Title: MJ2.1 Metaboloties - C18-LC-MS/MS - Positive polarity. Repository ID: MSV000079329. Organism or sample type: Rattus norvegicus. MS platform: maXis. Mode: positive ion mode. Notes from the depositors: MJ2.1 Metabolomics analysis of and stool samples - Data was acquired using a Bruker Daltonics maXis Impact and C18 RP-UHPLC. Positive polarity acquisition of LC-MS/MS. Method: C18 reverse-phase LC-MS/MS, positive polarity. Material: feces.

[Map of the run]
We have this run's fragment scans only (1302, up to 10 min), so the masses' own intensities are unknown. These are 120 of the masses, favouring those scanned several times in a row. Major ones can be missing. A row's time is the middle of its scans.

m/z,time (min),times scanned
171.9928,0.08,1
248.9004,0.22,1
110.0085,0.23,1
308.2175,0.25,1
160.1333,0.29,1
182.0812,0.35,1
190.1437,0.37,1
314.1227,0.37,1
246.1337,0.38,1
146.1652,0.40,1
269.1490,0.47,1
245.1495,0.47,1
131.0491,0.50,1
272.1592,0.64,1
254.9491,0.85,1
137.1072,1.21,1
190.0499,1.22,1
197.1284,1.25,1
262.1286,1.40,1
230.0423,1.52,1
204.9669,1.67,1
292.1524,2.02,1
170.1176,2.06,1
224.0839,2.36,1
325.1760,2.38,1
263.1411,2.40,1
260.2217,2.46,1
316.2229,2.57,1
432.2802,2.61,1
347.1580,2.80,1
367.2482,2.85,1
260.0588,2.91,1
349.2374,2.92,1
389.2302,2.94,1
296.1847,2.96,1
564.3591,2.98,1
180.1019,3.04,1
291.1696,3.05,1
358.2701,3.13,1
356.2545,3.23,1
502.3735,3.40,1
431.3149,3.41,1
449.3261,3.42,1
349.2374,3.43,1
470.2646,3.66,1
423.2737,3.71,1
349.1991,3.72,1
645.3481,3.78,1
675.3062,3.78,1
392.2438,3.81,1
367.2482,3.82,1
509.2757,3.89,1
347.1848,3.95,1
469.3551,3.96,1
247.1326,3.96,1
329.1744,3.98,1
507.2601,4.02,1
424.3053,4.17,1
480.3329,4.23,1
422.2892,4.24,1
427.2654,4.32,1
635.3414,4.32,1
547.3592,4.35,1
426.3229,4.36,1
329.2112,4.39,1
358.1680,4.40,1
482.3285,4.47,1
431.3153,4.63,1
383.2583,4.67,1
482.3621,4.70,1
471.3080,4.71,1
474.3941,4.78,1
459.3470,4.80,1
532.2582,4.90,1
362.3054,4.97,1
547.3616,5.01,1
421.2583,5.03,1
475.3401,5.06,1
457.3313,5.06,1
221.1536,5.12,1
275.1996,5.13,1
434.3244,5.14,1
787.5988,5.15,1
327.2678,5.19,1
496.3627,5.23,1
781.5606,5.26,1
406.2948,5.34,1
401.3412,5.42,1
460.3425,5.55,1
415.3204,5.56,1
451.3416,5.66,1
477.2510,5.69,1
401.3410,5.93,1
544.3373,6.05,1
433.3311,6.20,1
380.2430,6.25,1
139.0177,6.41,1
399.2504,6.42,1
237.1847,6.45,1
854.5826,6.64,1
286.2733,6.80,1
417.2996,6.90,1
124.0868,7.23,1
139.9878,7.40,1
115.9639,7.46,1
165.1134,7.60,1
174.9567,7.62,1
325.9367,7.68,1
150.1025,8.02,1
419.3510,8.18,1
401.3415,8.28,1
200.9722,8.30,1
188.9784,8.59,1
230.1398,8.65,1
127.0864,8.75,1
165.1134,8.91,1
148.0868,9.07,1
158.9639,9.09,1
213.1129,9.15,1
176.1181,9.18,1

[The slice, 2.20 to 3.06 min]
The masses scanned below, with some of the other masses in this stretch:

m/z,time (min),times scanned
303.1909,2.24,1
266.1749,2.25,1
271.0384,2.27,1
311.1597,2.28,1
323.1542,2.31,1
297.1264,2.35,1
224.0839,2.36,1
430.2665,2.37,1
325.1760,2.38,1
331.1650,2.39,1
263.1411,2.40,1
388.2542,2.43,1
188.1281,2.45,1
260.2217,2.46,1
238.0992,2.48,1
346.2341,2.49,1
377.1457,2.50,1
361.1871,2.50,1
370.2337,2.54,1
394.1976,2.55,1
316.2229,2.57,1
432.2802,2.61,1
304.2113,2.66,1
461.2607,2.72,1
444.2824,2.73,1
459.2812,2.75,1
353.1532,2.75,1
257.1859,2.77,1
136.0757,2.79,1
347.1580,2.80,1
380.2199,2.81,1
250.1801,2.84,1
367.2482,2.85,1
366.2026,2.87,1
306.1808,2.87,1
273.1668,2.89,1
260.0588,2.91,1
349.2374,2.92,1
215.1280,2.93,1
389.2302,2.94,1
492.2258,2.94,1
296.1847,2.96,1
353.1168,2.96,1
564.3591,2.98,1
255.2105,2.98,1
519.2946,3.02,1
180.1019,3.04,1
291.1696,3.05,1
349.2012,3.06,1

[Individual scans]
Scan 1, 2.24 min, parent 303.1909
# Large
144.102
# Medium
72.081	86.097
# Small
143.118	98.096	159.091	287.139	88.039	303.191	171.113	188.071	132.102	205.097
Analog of Thr-Ile (CCC(C)C(NC(=O)C(N)C(C)O)C(=O)O); mass difference +70.0419, +C4H6O. So [M+H]+ of C14H26N2O5. Treat the relationship as a lead only.
Fragment ions: 303.191: C14H27N2O5+ precursor; 171.113: C8H15N2O2+; 144.102: C7H14NO2+; 143.118: C7H15N2O+; 132.102: C6H14NO2+; 88.039: C3H6NO2+; 86.097: C5H12N+; 72.081: C4H10N+

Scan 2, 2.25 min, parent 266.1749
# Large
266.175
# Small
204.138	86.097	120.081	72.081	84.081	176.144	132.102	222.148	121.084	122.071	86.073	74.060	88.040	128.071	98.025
Ion formula C15H24NO3+; adduct and structure open. Class: Carboxylic acids and derivatives.
Fragment ions: 266.175: C15H24NO3+ precursor; 222.148: C13H20NO2+ (C2H4O lost); 204.138: C13H18NO+ (C2H6O2 lost); 176.144: C12H18N+ (C3H6O3 lost); 132.102: C6H14NO2+; 128.071: C6H10NO2+; 120.081: C8H10N+; 88.040: C3H6NO2+; 86.097: C5H12N+; 84.081: C5H10N+; 74.060: C3H8NO+; 72.081: C4H10N+

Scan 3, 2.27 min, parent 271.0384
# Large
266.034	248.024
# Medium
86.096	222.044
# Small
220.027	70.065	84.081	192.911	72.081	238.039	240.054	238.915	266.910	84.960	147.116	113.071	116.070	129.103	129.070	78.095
Reads as metal adduct ion.

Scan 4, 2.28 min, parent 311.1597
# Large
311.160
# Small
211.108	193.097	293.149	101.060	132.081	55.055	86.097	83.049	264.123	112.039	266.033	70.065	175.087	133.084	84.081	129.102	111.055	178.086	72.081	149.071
Ion formula probably C15H23N2O5+.
Fragment ions: 311.160: C15H23N2O5+ precursor; 293.149: C15H21N2O4+ (H2O lost); 264.123: C14H18NO4+ (CH5NO lost); 211.108: C10H15N2O3+; 193.097: C10H13N2O2+; 178.086: C10H12NO2+; 175.087: C10H11N2O+; 149.071: C8H9N2O+; 132.081: C9H10N+; 129.102: C6H13N2O+; 112.039: C5H6NO2+; 111.055: C5H7N2O+; 101.060: C5H9O2+; 86.097: C5H12N+; 84.081: C5H10N+; 83.049: C5H7O+; 72.081: C4H10N+; 70.065: C4H8N+; 55.055: C4H7+
Ranked candidates for C15H22N2O5 [M+H]+: 5-[[3-(4-carboxybutoxy)-2-pyridinyl]amino]pentanoic acid, O=C(O)CCCCNc1ncccc1OCCCCC(=O)O 0.31; O=C(O)CCCCN(CCCCC(=O)O)c1ncccc1O (in silico) 0.03; something else 0.66

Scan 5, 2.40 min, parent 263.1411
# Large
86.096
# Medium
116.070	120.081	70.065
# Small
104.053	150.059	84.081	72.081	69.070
Ion C11H23N2O3S+, likely [M+H]+ of C11H22N2O3S; structure open. Class: Carboxylic acids and derivatives.
Fragment ions: 150.059: C5H12NO2S+; 120.081: C8H10N+; 116.070: C5H10NO2+; 104.053: C4H10NS+; 86.096: C5H12N+; 84.081: C5H10N+; 70.065: C4H8N+
Ranked candidates for C11H22N2O3S [M+H]+: Leu-met, CSCCC(NC(=O)C(N)CC(C)C)C(=O)O 0.17; H-Ile-Met-OH, CCC(C)C(N)C(=O)NC(CCSC)C(=O)O 0.07; something else 0.76

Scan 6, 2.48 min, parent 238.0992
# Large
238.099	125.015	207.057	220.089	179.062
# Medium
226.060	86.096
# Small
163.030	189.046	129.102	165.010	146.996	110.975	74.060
Best structure, with high confidence: Ketamine, CNC1(c2ccccc2Cl)CCCCC1=O (C13H16ClNO, [M+H]+). Class: Benzene and substituted derivatives.
Fragment ions: 238.099: C13H17ClNO+ precursor; 220.089: C13H15ClN+ (H2O lost); 207.057: C12H12ClO+ (CH5N lost); 189.046: C12H10Cl+; 179.062: C11H12Cl+ (C2H5NO lost); 165.010: C9H6ClO+ (C4H11N lost); 163.030: C10H8Cl+ (C3H9NO lost); 125.015: C7H6Cl+ chlorobenzyl; 86.096: C5H12N+; 74.060: C3H8NO+
Ranked candidates for C13H16ClNO [M+H]+: Ketamine, CNC1(c2ccccc2Cl)CCCCC1=O 0.92; something else 0.08

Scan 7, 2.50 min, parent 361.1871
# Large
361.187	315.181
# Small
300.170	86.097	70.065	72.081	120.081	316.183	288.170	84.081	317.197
Ion formula probably C18H25N4O4+.
Fragment ions: 361.187: C18H25N4O4+ precursor; 317.197: C17H25N4O2+ (CO2 lost); 315.181: C17H23N4O2+ (CH2O2 lost); 300.170: C17H22N3O2+ (CH3NO2 lost); 288.170: C16H22N3O2+ (C2H3NO2 lost); 120.081: C8H10N+; 86.097: C5H12N+; 84.081: C5H10N+; 72.081: C4H10N+; 70.065: C4H8N+

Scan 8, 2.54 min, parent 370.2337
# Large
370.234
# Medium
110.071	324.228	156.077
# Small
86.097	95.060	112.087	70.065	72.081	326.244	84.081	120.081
Ion formula probably C18H32N3O5+. Class: Carboxylic acids and derivatives.
Fragment ions: 370.234: C18H32N3O5+ precursor; 326.244: C17H32N3O3+ (CO2 lost); 324.228: C17H30N3O3+ (CH2O2 lost); 156.077: C6H10N3O2+; 112.087: C5H10N3+; 110.071: C5H8N3+; 95.060: C5H7N2+; 86.097: C5H12N+; 84.081: C5H10N+; 72.081: C4H10N+; 70.065: C4H8N+

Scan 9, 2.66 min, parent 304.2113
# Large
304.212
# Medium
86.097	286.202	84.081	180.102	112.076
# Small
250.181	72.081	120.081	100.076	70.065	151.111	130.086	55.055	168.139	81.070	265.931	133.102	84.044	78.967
Ion C15H30NO5+, likely [M+H]+ of C15H29NO5; structure open.
Fragment ions: 304.212: C15H30NO5+ precursor; 286.202: C15H28NO4+ (H2O lost); 250.181: C15H24NO2+ (3 H2O lost); 168.139: C10H18NO+; 151.111: C10H15O+; 133.102: C10H13+; 130.086: C6H12NO2+; 120.081: C8H10N+; 112.076: C6H10NO+; 100.076: C5H10NO+; 86.097: C5H12N+; 84.081: C5H10N+; 84.044: C4H6NO+; 81.070: C6H9+; 72.081: C4H10N+; 70.065: C4H8N+; 55.055: C4H7+

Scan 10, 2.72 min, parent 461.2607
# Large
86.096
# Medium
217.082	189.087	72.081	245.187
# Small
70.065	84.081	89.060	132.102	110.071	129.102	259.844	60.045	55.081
Ion C20H37N4O8+, likely [M+H]+ of C20H36N4O8; structure open. Class: Polypeptides.
Fragment ions: 245.187: C12H25N2O3+; 217.082: C8H13N2O5+; 189.087: C7H13N2O4+; 132.102: C6H14NO2+; 129.102: C6H13N2O+; 110.071: C5H8N3+; 89.060: C4H9O2+; 86.096: C5H12N+; 84.081: C5H10N+; 72.081: C4H10N+; 70.065: C4H8N+

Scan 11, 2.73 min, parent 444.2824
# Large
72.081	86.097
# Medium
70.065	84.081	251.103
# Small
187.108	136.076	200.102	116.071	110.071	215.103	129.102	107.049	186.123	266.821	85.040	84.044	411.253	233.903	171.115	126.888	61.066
Ion C20H38N5O6+, likely [M+H]+ of C20H37N5O6; structure open.
Fragment ions: 215.103: C9H15N2O4+; 187.108: C8H15N2O3+; 186.123: C8H16N3O2+; 136.076: C8H10NO+; 129.102: C6H13N2O+; 116.071: C5H10NO2+; 110.071: C5H8N3+; 107.049: C7H7O+; 86.097: C5H12N+; 85.040: C3H5N2O+; 84.081: C5H10N+; 84.044: C4H6NO+; 72.081: C4H10N+; 70.065: C4H8N+; 61.066: C3H9O+

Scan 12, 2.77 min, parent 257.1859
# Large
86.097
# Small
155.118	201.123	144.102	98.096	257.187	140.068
Ion C13H25N2O3+, likely [M+H]+ of C13H24N2O3; structure open. Class: Carboxylic acids and derivatives.
Fragment ions: 257.187: C13H25N2O3+ precursor; 201.123: C9H17N2O3+ (C4H8 lost); 155.118: C8H15N2O+; 144.102: C7H14NO2+; 98.096: C6H12N+; 86.097: C5H12N+

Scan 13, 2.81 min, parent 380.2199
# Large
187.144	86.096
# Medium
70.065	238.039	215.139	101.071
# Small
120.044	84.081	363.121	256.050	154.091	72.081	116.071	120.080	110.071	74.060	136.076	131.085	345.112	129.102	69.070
[M+H]+ of C19H29N3O5; a weak lead is Thr-Ile-Phe, CCC(C)C(NC(=O)C(N)C(C)O)C(=O)NC(Cc1ccccc1)C(=O)O or something close to it. Class: Polypeptides.
Fragment ions: 215.139: C10H19N2O3+; 187.144: C9H19N2O2+; 136.076: C8H10NO+; 131.085: C10H11+; 129.102: C6H13N2O+; 120.080: C8H10N+; 120.044: C7H6NO+; 116.071: C5H10NO2+; 110.071: C5H8N3+; 101.071: C4H9N2O+; 86.096: C5H12N+; 84.081: C5H10N+; 74.060: C3H8NO+; 72.081: C4H10N+; 70.065: C4H8N+; 69.070: C5H9+

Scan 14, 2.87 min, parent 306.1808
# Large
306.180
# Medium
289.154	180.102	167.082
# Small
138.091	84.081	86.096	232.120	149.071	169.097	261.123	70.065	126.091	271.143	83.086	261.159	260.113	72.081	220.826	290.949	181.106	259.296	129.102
Ion formula C16H24N3O3+; adduct and structure open.
Fragment ions: 306.180: C16H24N3O3+ precursor; 289.154: C16H21N2O3+ (NH3 lost); 271.143: C16H19N2O2+ (H2O + NH3 lost); 261.159: C15H21N2O2+ (CH3NO lost); 261.123: C14H17N2O3+ (C2H7N lost); 232.120: C13H16N2O2+•; 180.102: C10H14NO2+; 169.097: C8H13N2O2+; 167.082: C8H11N2O2+; 149.071: C8H9N2O+; 138.091: C8H12NO+; 129.102: C6H13N2O+; 126.091: C7H12NO+; 86.096: C5H12N+; 84.081: C5H10N+; 83.086: C6H11+; 72.081: C4H10N+; 70.065: C4H8N+

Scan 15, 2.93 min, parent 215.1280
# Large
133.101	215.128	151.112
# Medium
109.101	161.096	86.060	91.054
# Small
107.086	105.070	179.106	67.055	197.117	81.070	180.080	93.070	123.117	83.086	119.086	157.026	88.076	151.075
Ion formula C11H19O4+; adduct and structure open.
Fragment ions: 215.128: C11H19O4+ precursor; 197.117: C11H17O3+ (H2O lost); 179.106: C11H15O2+ (2 H2O lost); 161.096: C11H13O+ (3 H2O lost); 151.112: C10H15O+ (CH2O2 + H2O lost); 133.101: C10H13+; 123.117: C9H15+ (C2H4O4 lost); 109.101: C8H13+; 107.086: C8H11+; 105.070: C8H9+; 93.070: C7H9+; 91.054: C7H7+; 83.086: C6H11+; 81.070: C6H9+; 67.055: C5H7+

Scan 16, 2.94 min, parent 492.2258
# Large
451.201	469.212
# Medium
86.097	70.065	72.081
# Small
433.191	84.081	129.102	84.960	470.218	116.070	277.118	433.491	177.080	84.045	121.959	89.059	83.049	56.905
Small ions: 129.102 C6H13N2O+, 116.070 C5H10NO2+, 89.059 C4H9O2+, 86.097 C5H12N+, 84.081 C5H10N+, 84.045 C4H6NO+, 72.081 C4H10N+, 70.065 C4H8N+. No formula scored well. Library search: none.

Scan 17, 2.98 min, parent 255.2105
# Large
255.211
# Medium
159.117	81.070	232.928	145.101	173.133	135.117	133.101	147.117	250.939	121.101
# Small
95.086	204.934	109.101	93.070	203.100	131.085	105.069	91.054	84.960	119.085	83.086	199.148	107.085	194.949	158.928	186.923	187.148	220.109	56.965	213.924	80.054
Ion formula C19H27+; adduct and structure open.
Fragment ions: 255.211: C19H27+ precursor; 199.148: C15H19+ (C4H8 lost); 187.148: C14H19+ (C5H8 lost); 173.133: C13H17+ (C6H10 lost); 159.117: C12H15+ (C7H12 lost); 147.117: C11H15+; 145.101: C11H13+; 135.117: C10H15+; 133.101: C10H13+; 131.085: C10H11+; 121.101: C9H13+; 119.085: C9H11+; 109.101: C8H13+; 107.085: C8H11+; 105.069: C8H9+; 95.086: C7H11+; 93.070: C7H9+; 91.054: C7H7+; 83.086: C6H11+; 81.070: C6H9+
Ranked candidates for C19H30O2 [M+H-2H2O]+: CC12C=CCC1C1C(O)CC3CC(O)CCC3(C)C1CC2 0.08; CC12C=CC3C(CCC4CC(O)CCC43C)C1CCC2O 0.05; Cetadiol, CC12CCC3C(CC=C4CC(O)CCC43C)C1CC(O)C2 0.03; something else 0.84

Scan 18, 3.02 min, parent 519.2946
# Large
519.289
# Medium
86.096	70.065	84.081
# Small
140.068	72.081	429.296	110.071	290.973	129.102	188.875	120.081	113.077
Small ions: 120.081 C8H10N+, 110.071 C5H8N3+, 86.096 C5H12N+, 84.081 C5H10N+, 72.081 C4H10N+, 70.065 C4H8N+. No formula scored well. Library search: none.

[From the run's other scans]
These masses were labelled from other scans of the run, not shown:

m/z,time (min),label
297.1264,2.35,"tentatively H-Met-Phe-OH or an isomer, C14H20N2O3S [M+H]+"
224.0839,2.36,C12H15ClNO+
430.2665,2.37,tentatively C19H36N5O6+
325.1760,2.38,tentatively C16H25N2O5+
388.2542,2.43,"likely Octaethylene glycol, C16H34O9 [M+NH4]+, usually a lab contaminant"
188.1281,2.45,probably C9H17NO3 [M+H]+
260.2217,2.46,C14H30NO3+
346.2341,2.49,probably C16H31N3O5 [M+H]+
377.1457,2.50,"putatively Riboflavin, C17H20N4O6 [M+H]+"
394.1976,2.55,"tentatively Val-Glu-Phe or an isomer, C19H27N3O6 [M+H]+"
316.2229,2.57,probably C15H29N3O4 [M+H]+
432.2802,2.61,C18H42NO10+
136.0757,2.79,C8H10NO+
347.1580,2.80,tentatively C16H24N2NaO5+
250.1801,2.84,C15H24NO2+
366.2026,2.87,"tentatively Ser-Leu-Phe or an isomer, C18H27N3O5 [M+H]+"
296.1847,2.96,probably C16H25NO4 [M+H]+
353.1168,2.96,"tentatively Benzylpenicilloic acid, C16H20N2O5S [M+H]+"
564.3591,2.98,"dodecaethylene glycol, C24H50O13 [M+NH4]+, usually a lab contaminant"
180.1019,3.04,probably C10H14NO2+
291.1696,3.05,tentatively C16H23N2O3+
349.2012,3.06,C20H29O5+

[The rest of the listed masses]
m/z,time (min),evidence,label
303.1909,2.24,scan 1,probably C14H26N2O5 [M+H]+
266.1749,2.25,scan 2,C15H24NO3+
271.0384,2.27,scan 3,probably a metal adduct ion
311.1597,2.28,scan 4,tentatively C15H23N2O5+
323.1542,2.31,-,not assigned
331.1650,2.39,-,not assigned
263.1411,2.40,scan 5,probably C11H22N2O3S [M+H]+
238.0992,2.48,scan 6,"Ketamine, C13H16ClNO [M+H]+"
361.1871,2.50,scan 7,tentatively C18H25N4O4+
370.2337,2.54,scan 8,tentatively C18H32N3O5+
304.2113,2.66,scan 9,probably C15H29NO5 [M+H]+
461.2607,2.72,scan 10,probably C20H36N4O8 [M+H]+
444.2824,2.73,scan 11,probably C20H37N5O6 [M+H]+
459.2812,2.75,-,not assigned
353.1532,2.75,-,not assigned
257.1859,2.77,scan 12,probably C13H24N2O3 [M+H]+
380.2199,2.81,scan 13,"tentatively Thr-Ile-Phe or an isomer, C19H29N3O5 [M+H]+"
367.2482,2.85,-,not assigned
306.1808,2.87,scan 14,C16H24N3O3+
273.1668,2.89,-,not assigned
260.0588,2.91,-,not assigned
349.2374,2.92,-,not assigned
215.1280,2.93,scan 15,C11H19O4+
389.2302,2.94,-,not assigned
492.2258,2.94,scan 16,not assigned
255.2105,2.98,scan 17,C19H27+
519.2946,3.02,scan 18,not assigned